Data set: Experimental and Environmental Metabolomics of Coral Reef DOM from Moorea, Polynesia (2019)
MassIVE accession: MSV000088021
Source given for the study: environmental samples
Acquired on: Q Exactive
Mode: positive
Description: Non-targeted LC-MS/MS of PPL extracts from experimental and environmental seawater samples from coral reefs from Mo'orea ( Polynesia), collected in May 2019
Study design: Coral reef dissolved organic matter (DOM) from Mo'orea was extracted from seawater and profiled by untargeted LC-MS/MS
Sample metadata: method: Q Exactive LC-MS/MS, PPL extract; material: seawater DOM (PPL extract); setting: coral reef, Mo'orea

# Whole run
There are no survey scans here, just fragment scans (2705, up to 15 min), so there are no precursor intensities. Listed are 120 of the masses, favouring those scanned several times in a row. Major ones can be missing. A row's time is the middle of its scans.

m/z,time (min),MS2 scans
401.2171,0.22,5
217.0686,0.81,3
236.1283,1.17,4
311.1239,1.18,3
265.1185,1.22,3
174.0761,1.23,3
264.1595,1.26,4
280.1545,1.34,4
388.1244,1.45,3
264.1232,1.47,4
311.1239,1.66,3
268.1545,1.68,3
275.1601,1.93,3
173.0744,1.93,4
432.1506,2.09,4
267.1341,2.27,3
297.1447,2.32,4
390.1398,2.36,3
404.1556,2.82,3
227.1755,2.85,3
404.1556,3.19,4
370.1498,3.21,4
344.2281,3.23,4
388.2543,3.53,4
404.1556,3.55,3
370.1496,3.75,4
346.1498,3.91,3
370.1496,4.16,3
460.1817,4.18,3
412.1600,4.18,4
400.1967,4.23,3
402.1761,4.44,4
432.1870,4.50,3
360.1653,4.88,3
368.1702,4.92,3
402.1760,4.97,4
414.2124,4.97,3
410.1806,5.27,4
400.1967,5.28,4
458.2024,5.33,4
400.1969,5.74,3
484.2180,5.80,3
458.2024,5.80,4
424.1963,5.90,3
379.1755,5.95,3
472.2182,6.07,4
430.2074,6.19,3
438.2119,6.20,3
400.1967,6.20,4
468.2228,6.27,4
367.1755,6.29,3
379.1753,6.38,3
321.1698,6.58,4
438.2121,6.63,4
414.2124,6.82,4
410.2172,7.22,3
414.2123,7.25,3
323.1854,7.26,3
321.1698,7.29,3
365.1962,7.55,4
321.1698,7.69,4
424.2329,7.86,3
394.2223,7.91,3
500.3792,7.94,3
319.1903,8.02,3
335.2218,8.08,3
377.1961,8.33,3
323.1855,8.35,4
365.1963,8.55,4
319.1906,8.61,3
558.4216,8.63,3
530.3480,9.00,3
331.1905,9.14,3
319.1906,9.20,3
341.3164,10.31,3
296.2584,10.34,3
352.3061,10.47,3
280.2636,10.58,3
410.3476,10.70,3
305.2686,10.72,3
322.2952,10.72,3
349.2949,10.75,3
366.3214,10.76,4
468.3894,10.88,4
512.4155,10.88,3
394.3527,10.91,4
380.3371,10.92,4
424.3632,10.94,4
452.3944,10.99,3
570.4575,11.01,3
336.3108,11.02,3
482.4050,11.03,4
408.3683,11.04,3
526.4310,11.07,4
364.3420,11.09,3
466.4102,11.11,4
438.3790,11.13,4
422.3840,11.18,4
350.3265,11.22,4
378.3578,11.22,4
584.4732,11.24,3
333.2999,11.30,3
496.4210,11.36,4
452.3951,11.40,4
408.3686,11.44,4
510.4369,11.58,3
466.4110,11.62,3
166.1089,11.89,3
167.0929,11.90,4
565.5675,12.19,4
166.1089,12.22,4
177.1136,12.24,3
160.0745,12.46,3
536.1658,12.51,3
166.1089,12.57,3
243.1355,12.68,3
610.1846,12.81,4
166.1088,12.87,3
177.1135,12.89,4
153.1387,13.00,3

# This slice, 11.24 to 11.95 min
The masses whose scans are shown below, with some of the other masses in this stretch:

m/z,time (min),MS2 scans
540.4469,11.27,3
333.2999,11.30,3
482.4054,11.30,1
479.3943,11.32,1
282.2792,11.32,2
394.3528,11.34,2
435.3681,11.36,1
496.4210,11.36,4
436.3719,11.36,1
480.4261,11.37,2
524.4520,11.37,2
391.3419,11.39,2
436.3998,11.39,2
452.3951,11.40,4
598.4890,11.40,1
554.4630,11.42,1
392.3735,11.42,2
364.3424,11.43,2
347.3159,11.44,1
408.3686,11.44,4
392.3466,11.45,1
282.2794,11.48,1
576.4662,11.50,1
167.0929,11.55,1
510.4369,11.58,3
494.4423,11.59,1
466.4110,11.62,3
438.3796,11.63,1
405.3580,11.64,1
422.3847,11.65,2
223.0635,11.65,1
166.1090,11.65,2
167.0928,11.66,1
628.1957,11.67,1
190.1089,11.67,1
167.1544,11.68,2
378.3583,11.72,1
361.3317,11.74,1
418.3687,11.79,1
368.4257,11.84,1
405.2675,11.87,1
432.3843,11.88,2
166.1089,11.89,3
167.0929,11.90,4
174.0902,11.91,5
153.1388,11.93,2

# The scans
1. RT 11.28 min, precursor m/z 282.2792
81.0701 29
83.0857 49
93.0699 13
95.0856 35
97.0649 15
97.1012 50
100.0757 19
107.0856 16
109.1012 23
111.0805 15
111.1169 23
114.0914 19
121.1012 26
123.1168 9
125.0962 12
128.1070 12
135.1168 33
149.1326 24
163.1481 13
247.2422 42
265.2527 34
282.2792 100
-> Tentatively the lipid FA 18:1 amide (C18H35NO, [M+H]+). (p = 0.64).
Annotated peaks: 81.0701: C6H9+; 83.0857: C6H11+; 93.0699: C7H9+; 95.0856: C7H11+; 97.0649: C6H9O+; 97.1012: C7H13+; 100.0757: C5H10NO+; 107.0856: C8H11+; 109.1012: C8H13+; 111.0805: C7H11O+; 111.1169: C8H15+; 114.0914: C6H12NO+; 121.1012: C9H13+; 123.1168: C9H15+; 125.0962: C8H13O+; 128.1070: C7H14NO+; 135.1168: C10H15+; 149.1326: C11H17+; 247.2422: C18H31+ loss of H2O + NH3; 265.2527: C18H33O+ loss of NH3; 282.2792: C18H36NO+ precursor

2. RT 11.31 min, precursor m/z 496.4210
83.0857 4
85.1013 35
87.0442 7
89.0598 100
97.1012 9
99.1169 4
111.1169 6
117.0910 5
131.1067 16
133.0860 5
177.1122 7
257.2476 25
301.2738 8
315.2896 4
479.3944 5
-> Tentatively 3,6,9,12,15,18-Hexaoxadotriacontan-1-ol, CCCCCCCCCCCCCCOCCOCCOCCOCCOCCOCCO or a related isomer (C26H54O7, [M+NH4]+). (p = 0.53). Likely class: Organooxygen compounds.
Annotated peaks: 83.0857: C6H11+; 85.1013: C6H13+; 87.0442: C4H7O2+; 97.1012: C7H13+; 99.1169: C7H15+; 111.1169: C8H15+; 117.0910: C6H13O2+; 131.1067: C7H15O2+; 257.2476: C16H33O2+; 479.3944: C26H55O7+ loss of NH3
Candidates for C26H54O7 [M+NH4]+, with the chance of each: 29% 3,6,9,12,15,18-Hexaoxadotriacontan-1-ol, CCCCCCCCCCCCCCOCCOCCOCCOCCOCCOCCO; 4% CCCCCCCCCCCCOCCOCCOCCOCCOCC(C)OCC(C)O (in silico); 67% something else

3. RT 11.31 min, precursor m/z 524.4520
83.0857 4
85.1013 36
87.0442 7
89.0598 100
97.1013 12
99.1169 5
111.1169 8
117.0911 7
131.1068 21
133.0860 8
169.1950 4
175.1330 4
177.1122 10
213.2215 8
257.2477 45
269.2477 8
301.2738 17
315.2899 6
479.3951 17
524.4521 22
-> Likely formula C28H58O7 ([M+NH4]+, ion C28H62NO7+). (p = 0.98). Likely class: Organooxygen compounds.
Annotated peaks: 83.0857: C6H11+; 85.1013: C6H13+; 87.0442: C4H7O2+; 97.1013: C7H13+; 99.1169: C7H15+; 111.1169: C8H15+; 117.0911: C6H13O2+; 131.1068: C7H15O2+; 169.1950: C12H25+; 175.1330: C9H19O3+; 213.2215: C14H29O+; 257.2477: C16H33O2+; 269.2477: C17H33O2+; 479.3951: C26H55O7+ loss of C2H7N; 524.4521: C28H62NO7+ precursor
Candidates for C28H58O7 [M+NH4]+, with the chance of each: 18% CCCCCCCCCCCCOCCOCCOCCOCCOCCOCCOCCCC; 82% something else

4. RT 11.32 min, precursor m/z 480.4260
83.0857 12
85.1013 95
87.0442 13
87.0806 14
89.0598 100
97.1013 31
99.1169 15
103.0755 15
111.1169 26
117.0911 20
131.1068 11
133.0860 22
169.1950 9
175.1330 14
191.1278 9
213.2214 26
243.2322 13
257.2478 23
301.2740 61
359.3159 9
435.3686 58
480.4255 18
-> Tentatively CCCCCCCCOCCOCCOCCOCCOCCOCCCCCCCC or a related isomer (C26H54O6, [M+NH4]+). (p = 0.50).
Annotated peaks: 83.0857: C6H11+; 85.1013: C6H13+; 87.0442: C4H7O2+; 87.0806: C5H11O+; 97.1013: C7H13+; 99.1169: C7H15+; 103.0755: C5H11O2+; 111.1169: C8H15+; 117.0911: C6H13O2+; 131.1068: C7H15O2+; 169.1950: C12H25+; 175.1330: C9H19O3+; 191.1278: C9H19O4+; 213.2214: C14H29O+; 243.2322: C15H31O2+; 257.2478: C16H33O2+; 435.3686: C24H51O6+ loss of C2H7N; 480.4255: C26H58NO6+ precursor

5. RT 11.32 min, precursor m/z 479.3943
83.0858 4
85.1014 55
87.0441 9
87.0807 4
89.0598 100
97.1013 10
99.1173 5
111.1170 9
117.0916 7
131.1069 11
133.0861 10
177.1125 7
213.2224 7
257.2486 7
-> Comes out with scan 2, and together they fit one molecule, C26H54O7, as [M+NH4]+ there and [M+H]+ here. Tentatively 3,6,9,12,15,18-Hexaoxadotriacontan-1-ol, CCCCCCCCCCCCCCOCCOCCOCCOCCOCCOCCO or a related isomer (C26H54O7, [M+H]+). (p = 0.53). Likely class: Organooxygen compounds.
Annotated peaks: 83.0858: C6H11+; 85.1014: C6H13+; 87.0441: C4H7O2+; 87.0807: C5H11O+; 97.1013: C7H13+; 99.1173: C7H15+; 111.1170: C8H15+; 117.0916: C6H13O2+; 131.1069: C7H15O2+; 213.2224: C14H29O+; 257.2486: C16H33O2+

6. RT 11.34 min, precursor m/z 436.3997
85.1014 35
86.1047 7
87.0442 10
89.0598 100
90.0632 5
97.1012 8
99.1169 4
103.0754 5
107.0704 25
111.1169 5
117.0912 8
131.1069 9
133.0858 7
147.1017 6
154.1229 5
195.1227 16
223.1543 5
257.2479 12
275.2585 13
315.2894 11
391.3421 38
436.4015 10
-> Tentatively 2-[2-[2-(2-hexadecoxyethoxy)ethoxy]ethoxy]ethanol, CCCCCCCCCCCCCCCCOCCOCCOCCOCCO or a related isomer (C24H50O5, [M+NH4]+). (p = 0.59). Likely class: Organooxygen compounds.
Annotated peaks: 85.1014: C6H13+; 87.0442: C4H7O2+; 97.1012: C7H13+; 99.1169: C7H15+; 103.0754: C5H11O2+; 107.0704: C4H11O3+; 111.1169: C8H15+; 117.0912: C6H13O2+; 131.1069: C7H15O2+; 147.1017: C7H15O3+; 154.1229: C9H16NO+; 195.1227: C8H19O5+; 223.1543: C10H23O5+; 275.2585: C16H35O3+; 391.3421: C22H47O5+ loss of C2H7N; 436.4015: C24H54NO5+ precursor

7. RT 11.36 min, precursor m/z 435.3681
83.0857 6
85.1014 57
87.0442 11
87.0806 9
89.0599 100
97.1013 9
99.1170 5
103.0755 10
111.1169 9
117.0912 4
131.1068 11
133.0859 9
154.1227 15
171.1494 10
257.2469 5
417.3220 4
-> Ion formula probably C24H51O6+. (p = 0.75).
Annotated peaks: 83.0857: C6H11+; 85.1014: C6H13+; 87.0442: C4H7O2+; 87.0806: C5H11O+; 97.1013: C7H13+; 99.1170: C7H15+; 103.0755: C5H11O2+; 111.1169: C8H15+; 117.0912: C6H13O2+; 131.1068: C7H15O2+; 257.2469: C16H33O2+

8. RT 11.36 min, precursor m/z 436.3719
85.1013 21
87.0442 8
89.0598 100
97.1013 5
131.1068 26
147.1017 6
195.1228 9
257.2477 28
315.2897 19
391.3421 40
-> Ion formula probably C24H51O6+. What was isolated is the M+1 isotope of that ion. (p = 0.57)

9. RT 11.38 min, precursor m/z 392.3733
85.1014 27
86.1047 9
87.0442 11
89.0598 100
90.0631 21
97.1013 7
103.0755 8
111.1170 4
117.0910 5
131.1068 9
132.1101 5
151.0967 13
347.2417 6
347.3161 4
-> Ion formula probably C22H50NO4+. (p = 0.53).
Annotated peaks: 85.1014: C6H13+; 87.0442: C4H7O2+; 97.1013: C7H13+; 103.0755: C5H11O2+; 111.1170: C8H15+; 117.0910: C6H13O2+; 131.1068: C7H15O2+; 151.0967: C6H15O4+; 347.3161: C20H43O4+ loss of C2H7N

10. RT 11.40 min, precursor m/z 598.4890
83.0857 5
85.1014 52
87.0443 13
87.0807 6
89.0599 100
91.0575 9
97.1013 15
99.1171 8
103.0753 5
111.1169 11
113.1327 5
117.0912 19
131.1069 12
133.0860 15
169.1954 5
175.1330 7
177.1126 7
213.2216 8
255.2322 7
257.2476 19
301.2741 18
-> Likely formula C31H64O9 ([M+NH4]+, ion C31H68NO9+). (p = 0.98). Likely class: Organooxygen compounds.
Annotated peaks: 83.0857: C6H11+; 85.1014: C6H13+; 87.0443: C4H7O2+; 87.0807: C5H11O+; 97.1013: C7H13+; 99.1171: C7H15+; 103.0753: C5H11O2+; 111.1169: C8H15+; 113.1327: C8H17+; 117.0912: C6H13O2+; 131.1069: C7H15O2+; 169.1954: C12H25+; 175.1330: C9H19O3+; 213.2216: C14H29O+; 255.2322: C16H31O2+; 257.2476: C16H33O2+; 301.2741: C18H37O3+
Candidates for C31H64O9 [M+NH4]+, with the chance of each: 9% CCCCCCCCCCCCOCCOCCOCCOCCOCCOCCOCCOCCOC(C)C; 4% CCCCCCCCCCCCOCC(C)OCC(C)OCC(C)OCCOCCOCCOCCOCCO; 87% something else

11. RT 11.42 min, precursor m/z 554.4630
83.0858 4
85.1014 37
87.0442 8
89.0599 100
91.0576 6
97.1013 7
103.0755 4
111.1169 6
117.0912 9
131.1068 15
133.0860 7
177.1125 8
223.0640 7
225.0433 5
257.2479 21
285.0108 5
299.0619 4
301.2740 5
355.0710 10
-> Likely formula C29H60O8 ([M+NH4]+, ion C29H64NO8+). (p = 0.97). Likely class: Organooxygen compounds.
Annotated peaks: 83.0858: C6H11+; 85.1014: C6H13+; 87.0442: C4H7O2+; 97.1013: C7H13+; 103.0755: C5H11O2+; 111.1169: C8H15+; 117.0912: C6H13O2+; 131.1068: C7H15O2+; 257.2479: C16H33O2+; 301.2740: C18H37O3+

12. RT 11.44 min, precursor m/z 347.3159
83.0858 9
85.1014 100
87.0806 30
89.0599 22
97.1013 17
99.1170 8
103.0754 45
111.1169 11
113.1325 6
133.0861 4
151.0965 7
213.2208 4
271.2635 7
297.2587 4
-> Likely formula C20H42O4 ([M+H]+, ion C20H43O4+). (p = 0.98). Likely class: Organooxygen compounds.
Annotated peaks: 83.0858: C6H11+; 85.1014: C6H13+; 87.0806: C5H11O+; 97.1013: C7H13+; 99.1170: C7H15+; 103.0754: C5H11O2+; 111.1169: C8H15+; 113.1325: C8H17+; 151.0965: C6H15O4+; 213.2208: C14H29O+; 271.2635: C17H35O2+ loss of C3H8O2
Candidates for C20H42O4 [M+H]+, with the chance of each: 16% 2-[2-(2-tetradecoxyethoxy)ethoxy]ethanol, CCCCCCCCCCCCCCOCCOCCOCCO; 5% CCCCCCCCCCCCOCCOCC(C)OCC(C)O (in silico); 79% something else

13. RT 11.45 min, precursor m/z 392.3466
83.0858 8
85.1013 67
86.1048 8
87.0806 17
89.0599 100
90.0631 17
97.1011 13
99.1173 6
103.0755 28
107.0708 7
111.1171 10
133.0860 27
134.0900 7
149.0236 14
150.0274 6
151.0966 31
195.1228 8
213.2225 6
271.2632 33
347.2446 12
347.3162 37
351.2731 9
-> Ion formula probably C22H47O5+. What was isolated is the M+1 isotope of that ion. (p = 0.64)

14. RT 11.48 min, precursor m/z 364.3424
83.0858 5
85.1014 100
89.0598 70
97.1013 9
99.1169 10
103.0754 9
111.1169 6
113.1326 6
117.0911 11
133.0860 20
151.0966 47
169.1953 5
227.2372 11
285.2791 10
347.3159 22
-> Elutes with scan 12, and together they fit one molecule, C20H42O4, as [M+H]+ there and [M+NH4]+ here. Tentatively 2-[2-(2-tetradecoxyethoxy)ethoxy]ethanol, CCCCCCCCCCCCCCOCCOCCOCCO or a related isomer (C20H42O4, [M+NH4]+). (p = 0.58). Likely class: Organooxygen compounds.
Annotated peaks: 83.0858: C6H11+; 85.1014: C6H13+; 97.1013: C7H13+; 99.1169: C7H15+; 103.0754: C5H11O2+; 111.1169: C8H15+; 113.1326: C8H17+; 117.0911: C6H13O2+; 151.0966: C6H15O4+; 169.1953: C12H25+; 285.2791: C18H37O2+; 347.3159: C20H43O4+ loss of NH3

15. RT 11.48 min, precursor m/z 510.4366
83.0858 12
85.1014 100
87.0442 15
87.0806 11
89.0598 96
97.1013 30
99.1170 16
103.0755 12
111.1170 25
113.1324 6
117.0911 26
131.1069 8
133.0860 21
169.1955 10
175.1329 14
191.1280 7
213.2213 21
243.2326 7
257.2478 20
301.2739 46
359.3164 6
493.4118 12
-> Tentatively CCCCCCCCCCCCCCCOCCOCCOCCOCCOCCOCCO or a related isomer (C27H56O7, [M+NH4]+). (p = 0.52). Likely class: Organooxygen compounds.
Annotated peaks: 83.0858: C6H11+; 85.1014: C6H13+; 87.0442: C4H7O2+; 87.0806: C5H11O+; 97.1013: C7H13+; 99.1170: C7H15+; 103.0755: C5H11O2+; 111.1170: C8H15+; 113.1324: C8H17+; 117.0911: C6H13O2+; 131.1069: C7H15O2+; 169.1955: C12H25+; 175.1329: C9H19O3+; 191.1280: C9H19O4+; 213.2213: C14H29O+; 243.2326: C15H31O2+; 257.2478: C16H33O2+

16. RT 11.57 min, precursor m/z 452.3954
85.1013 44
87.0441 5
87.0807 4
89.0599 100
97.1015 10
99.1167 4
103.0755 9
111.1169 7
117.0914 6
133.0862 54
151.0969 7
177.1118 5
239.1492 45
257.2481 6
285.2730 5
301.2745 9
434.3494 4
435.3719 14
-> Tentatively CCCCCCCCCCCCCCOCCOCCOCCOCCOCCO or a related isomer (C24H50O6, [M+NH4]+). (p = 0.67). Likely class: Organooxygen compounds.
Annotated peaks: 85.1013: C6H13+; 87.0441: C4H7O2+; 87.0807: C5H11O+; 97.1015: C7H13+; 99.1167: C7H15+; 103.0755: C5H11O2+; 111.1169: C8H15+; 117.0914: C6H13O2+; 151.0969: C6H15O4+; 239.1492: C10H23O6+

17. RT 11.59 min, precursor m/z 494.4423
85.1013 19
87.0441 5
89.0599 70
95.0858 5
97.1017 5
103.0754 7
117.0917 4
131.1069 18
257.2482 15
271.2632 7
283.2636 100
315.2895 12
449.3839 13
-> Mass differences fit C2H7N to 449.3839. Small ions: 131.1069 C7H15O2+, 103.0754 C5H11O2+, 97.1017 C7H13+, 89.0599 C4H9O2+, 87.0441 C4H7O2+, 85.1013 C6H13+. Commonly read as 89.0599 (polyethylene glycol unit), though other structures fit.

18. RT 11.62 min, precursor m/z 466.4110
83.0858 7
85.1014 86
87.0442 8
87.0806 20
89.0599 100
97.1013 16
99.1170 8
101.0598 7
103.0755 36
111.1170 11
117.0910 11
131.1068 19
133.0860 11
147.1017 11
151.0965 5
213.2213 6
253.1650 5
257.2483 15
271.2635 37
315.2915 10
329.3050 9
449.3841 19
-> Likely formula C25H52O6 ([M+NH4]+, ion C25H56NO6+). (p = 0.90). Likely class: Organooxygen compounds. This scan alone may not settle the call.
Annotated peaks: 83.0858: C6H11+; 85.1014: C6H13+; 87.0442: C4H7O2+; 87.0806: C5H11O+; 97.1013: C7H13+; 99.1170: C7H15+; 101.0598: C5H9O2+; 103.0755: C5H11O2+; 111.1170: C8H15+; 117.0910: C6H13O2+; 131.1068: C7H15O2+; 147.1017: C7H15O3+; 151.0965: C6H15O4+; 213.2213: C14H29O+; 253.1650: C11H25O6+; 449.3841: C25H53O6+ loss of NH3
Candidates for C25H52O6 [M+NH4]+, with the chance of each: 9% CCCCCCCCCCCCOCCOCCOCC(C)OCC(C)OCC(C)O (in silico); 5% CCCCCCCCCCCCOCC(C)OCC(C)OCC(C)OCCOCCO; 86% something else

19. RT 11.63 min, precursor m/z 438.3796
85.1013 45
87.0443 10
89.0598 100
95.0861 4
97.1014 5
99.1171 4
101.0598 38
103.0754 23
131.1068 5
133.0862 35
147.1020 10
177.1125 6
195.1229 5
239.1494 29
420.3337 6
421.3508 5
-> Likely formula C23H48O6 ([M+NH4]+, ion C23H52NO6+). This scan alone may not settle the call. (p = 0.80).
Annotated peaks: 85.1013: C6H13+; 87.0443: C4H7O2+; 95.0861: C7H11+; 97.1014: C7H13+; 99.1171: C7H15+; 101.0598: C5H9O2+; 103.0754: C5H11O2+; 131.1068: C7H15O2+; 147.1020: C7H15O3+; 195.1229: C8H19O5+; 239.1494: C10H23O6+
Candidates for C23H48O6 [M+NH4]+, with the chance of each: 21% 2-[2-[2-[2-(2-tridecoxyethoxy)ethoxy]ethoxy]ethoxy]ethanol, CCCCCCCCCCCCCOCCOCCOCCOCCOCCO; 79% something else

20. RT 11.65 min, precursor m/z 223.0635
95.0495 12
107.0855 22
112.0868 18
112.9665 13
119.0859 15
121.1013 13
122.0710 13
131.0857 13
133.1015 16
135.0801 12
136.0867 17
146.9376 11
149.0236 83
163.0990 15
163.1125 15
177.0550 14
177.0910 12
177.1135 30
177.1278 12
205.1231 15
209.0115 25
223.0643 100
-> Small ions: 136.0867 C7H10N3+, 131.0857 C10H11+, 122.0710 C6H8N3+, 119.0859 C9H11+, 107.0855 C8H11+, 95.0495 C6H7O+.

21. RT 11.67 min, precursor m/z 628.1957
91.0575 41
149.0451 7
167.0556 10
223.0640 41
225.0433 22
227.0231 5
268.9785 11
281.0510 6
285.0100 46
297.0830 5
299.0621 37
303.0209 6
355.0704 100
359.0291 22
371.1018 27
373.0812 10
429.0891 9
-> Likely siloxane background ion. (p = 0.95)

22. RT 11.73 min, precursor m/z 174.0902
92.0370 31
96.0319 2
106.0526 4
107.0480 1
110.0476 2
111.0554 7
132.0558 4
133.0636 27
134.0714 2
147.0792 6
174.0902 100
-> Mass differences fit HCN to 147.0792. Small ions: 134.0714 C7H8N3+, 132.0558 C7H6N3+.

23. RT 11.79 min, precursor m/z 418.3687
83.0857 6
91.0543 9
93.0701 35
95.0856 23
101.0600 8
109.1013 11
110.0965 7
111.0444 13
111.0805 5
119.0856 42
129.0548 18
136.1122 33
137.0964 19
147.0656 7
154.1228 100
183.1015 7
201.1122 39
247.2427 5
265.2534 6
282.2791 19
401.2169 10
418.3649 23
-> Ion formula probably C27H48NO2+. (p = 0.60).
Annotated peaks: 83.0857: C6H11+; 91.0543: C7H7+; 93.0701: C7H9+; 95.0856: C7H11+; 101.0600: C5H9O2+; 109.1013: C8H13+; 110.0965: C7H12N+; 111.0444: C6H7O2+; 111.0805: C7H11O+; 119.0856: C9H11+; 136.1122: C9H14N+; 137.0964: C9H13O+; 154.1228: C9H16NO+; 247.2427: C18H31+; 265.2534: C18H33O+; 282.2791: C18H36NO+; 418.3649: C27H48NO2+ precursor

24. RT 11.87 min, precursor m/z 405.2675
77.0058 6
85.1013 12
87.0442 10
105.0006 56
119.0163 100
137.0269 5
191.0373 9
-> Likely formula C21H40O5S ([M+H]+, ion C21H41O5S+). (p = 0.81).
Annotated peaks: 77.0058: C2H5OS+; 85.1013: C6H13+; 87.0442: C4H7O2+; 105.0006: C3H5O2S+; 119.0163: C4H7O2S+; 137.0269: C4H9O3S+; 191.0373: C7H11O4S+

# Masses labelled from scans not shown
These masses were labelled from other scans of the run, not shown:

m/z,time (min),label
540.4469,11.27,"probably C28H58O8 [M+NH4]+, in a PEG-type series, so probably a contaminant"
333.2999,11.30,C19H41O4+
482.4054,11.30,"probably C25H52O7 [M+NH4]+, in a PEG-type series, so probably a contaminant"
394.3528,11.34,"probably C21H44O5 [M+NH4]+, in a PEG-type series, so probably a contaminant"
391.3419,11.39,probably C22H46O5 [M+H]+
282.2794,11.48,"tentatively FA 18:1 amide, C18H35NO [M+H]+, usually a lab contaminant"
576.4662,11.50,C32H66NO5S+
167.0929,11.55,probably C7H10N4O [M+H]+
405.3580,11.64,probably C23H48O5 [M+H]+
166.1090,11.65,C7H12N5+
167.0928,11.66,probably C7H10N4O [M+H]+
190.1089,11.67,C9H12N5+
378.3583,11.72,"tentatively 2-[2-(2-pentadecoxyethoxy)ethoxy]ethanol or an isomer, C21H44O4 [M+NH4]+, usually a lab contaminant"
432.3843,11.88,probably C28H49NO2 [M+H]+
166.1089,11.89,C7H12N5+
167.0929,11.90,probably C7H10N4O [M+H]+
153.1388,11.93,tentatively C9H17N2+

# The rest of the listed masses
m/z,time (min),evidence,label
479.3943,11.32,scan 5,"tentatively 3,6,9,12,15,18-Hexaoxadotriacontan-1-ol or an isomer, C26H54O7 [M+H]+, usually a lab contaminant"
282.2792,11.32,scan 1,"tentatively FA 18:1 amide, C18H35NO [M+H]+, usually a lab contaminant"
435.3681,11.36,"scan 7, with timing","probably [M+H]+ of the molecule that gives 452.3951 (tentatively CCCCCCCCCCCCCCOCCOCCOCCOCCOCCO or an isomer), usually a lab contaminant"
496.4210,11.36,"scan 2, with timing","probably [M+NH4]+ of the molecule that gives 479.3943 (tentatively 3,6,9,12,15,18-Hexaoxadotriacontan-1-ol or an isomer), usually a lab contaminant"
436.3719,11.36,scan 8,perhaps an isotope peak of C24H51O6+
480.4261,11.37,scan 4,"tentatively CCCCCCCCOCCOCCOCCOCCOCCOCCCCCCCC or an isomer, C26H54O6 [M+NH4]+, usually a lab contaminant"
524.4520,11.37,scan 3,probably C28H58O7 [M+NH4]+
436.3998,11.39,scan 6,"tentatively 2-[2-[2-(2-hexadecoxyethoxy)ethoxy]ethoxy]ethanol or an isomer, C24H50O5 [M+NH4]+, usually a lab contaminant"
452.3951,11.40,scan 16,"tentatively CCCCCCCCCCCCCCOCCOCCOCCOCCOCCO or an isomer, C24H50O6 [M+NH4]+, usually a lab contaminant"
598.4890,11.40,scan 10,"probably C31H64O9 [M+NH4]+, in a PEG-type series, so probably a contaminant"
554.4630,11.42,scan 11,"probably C29H60O8 [M+NH4]+, in a PEG-type series, so probably a contaminant"
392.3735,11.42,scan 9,tentatively C22H50NO4+
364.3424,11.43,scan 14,"tentatively 2-[2-(2-tetradecoxyethoxy)ethoxy]ethanol or an isomer, C20H42O4 [M+NH4]+, usually a lab contaminant"
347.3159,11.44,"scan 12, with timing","probably [M+H]+ of the molecule that gives 364.3424 (tentatively 2-[2-(2-tetradecoxyethoxy)ethoxy]ethanol or an isomer), usually a lab contaminant"
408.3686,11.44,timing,probably [M+NH4]+ of the molecule that gives 391.3419 (C22H46O5)
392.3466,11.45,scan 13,perhaps an isotope peak of C22H47O5+
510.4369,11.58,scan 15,"tentatively CCCCCCCCCCCCCCCOCCOCCOCCOCCOCCOCCO or an isomer, C27H56O7 [M+NH4]+, usually a lab contaminant"
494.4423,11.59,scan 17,no label
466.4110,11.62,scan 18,"probably C25H52O6 [M+NH4]+, in a PEG-type series, so probably a contaminant"
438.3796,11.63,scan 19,"probably C23H48O6 [M+NH4]+, in a PEG-type series, so probably a contaminant"
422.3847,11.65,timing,probably [M+NH4]+ of the molecule that gives 405.3580 (C23H48O5)
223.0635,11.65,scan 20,no label
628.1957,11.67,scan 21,probably a siloxane background ion
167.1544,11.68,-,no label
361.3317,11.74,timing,"probably [M+H]+ of the molecule that gives 378.3583 (tentatively 2-[2-(2-pentadecoxyethoxy)ethoxy]ethanol or an isomer), usually a lab contaminant"
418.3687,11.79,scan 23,tentatively C27H48NO2+
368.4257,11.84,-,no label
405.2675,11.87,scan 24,probably C21H40O5S [M+H]+
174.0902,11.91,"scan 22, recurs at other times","no label (perhaps background, or a peak's tail)"

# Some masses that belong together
- At 11.32 min, 2 masses probably come from one molecule, tentatively 3,6,9,12,15,18-Hexaoxadotriacontan-1-ol or an isomer (C26H54O7), usually a lab contaminant: 479.3943 [M+H]+ and 496.4210 [M+NH4]+.
- At 11.39 min, 2 masses probably come from one molecule, C22H46O5: 391.3419 [M+H]+ and 408.3686 [M+NH4]+.
- At 11.40 min, 2 masses probably come from one molecule, tentatively CCCCCCCCCCCCCCOCCOCCOCCOCCOCCO or an isomer (C24H50O6), usually a lab contaminant: 452.3951 [M+NH4]+ and 435.3681 [M+H]+.
- At 11.43 min, 2 masses probably come from one molecule, tentatively 2-[2-(2-tetradecoxyethoxy)ethoxy]ethanol or an isomer (C20H42O4), usually a lab contaminant: 364.3424 [M+NH4]+ and 347.3159 [M+H]+.
- At 11.64 min, 2 masses probably come from one molecule, C23H48O5: 405.3580 [M+H]+ and 422.3847 [M+NH4]+.
- At 11.72 min, 2 masses probably come from one molecule, tentatively 2-[2-(2-pentadecoxyethoxy)ethoxy]ethanol or an isomer (C21H44O4), usually a lab contaminant: 378.3583 [M+NH4]+ and 361.3317 [M+H]+.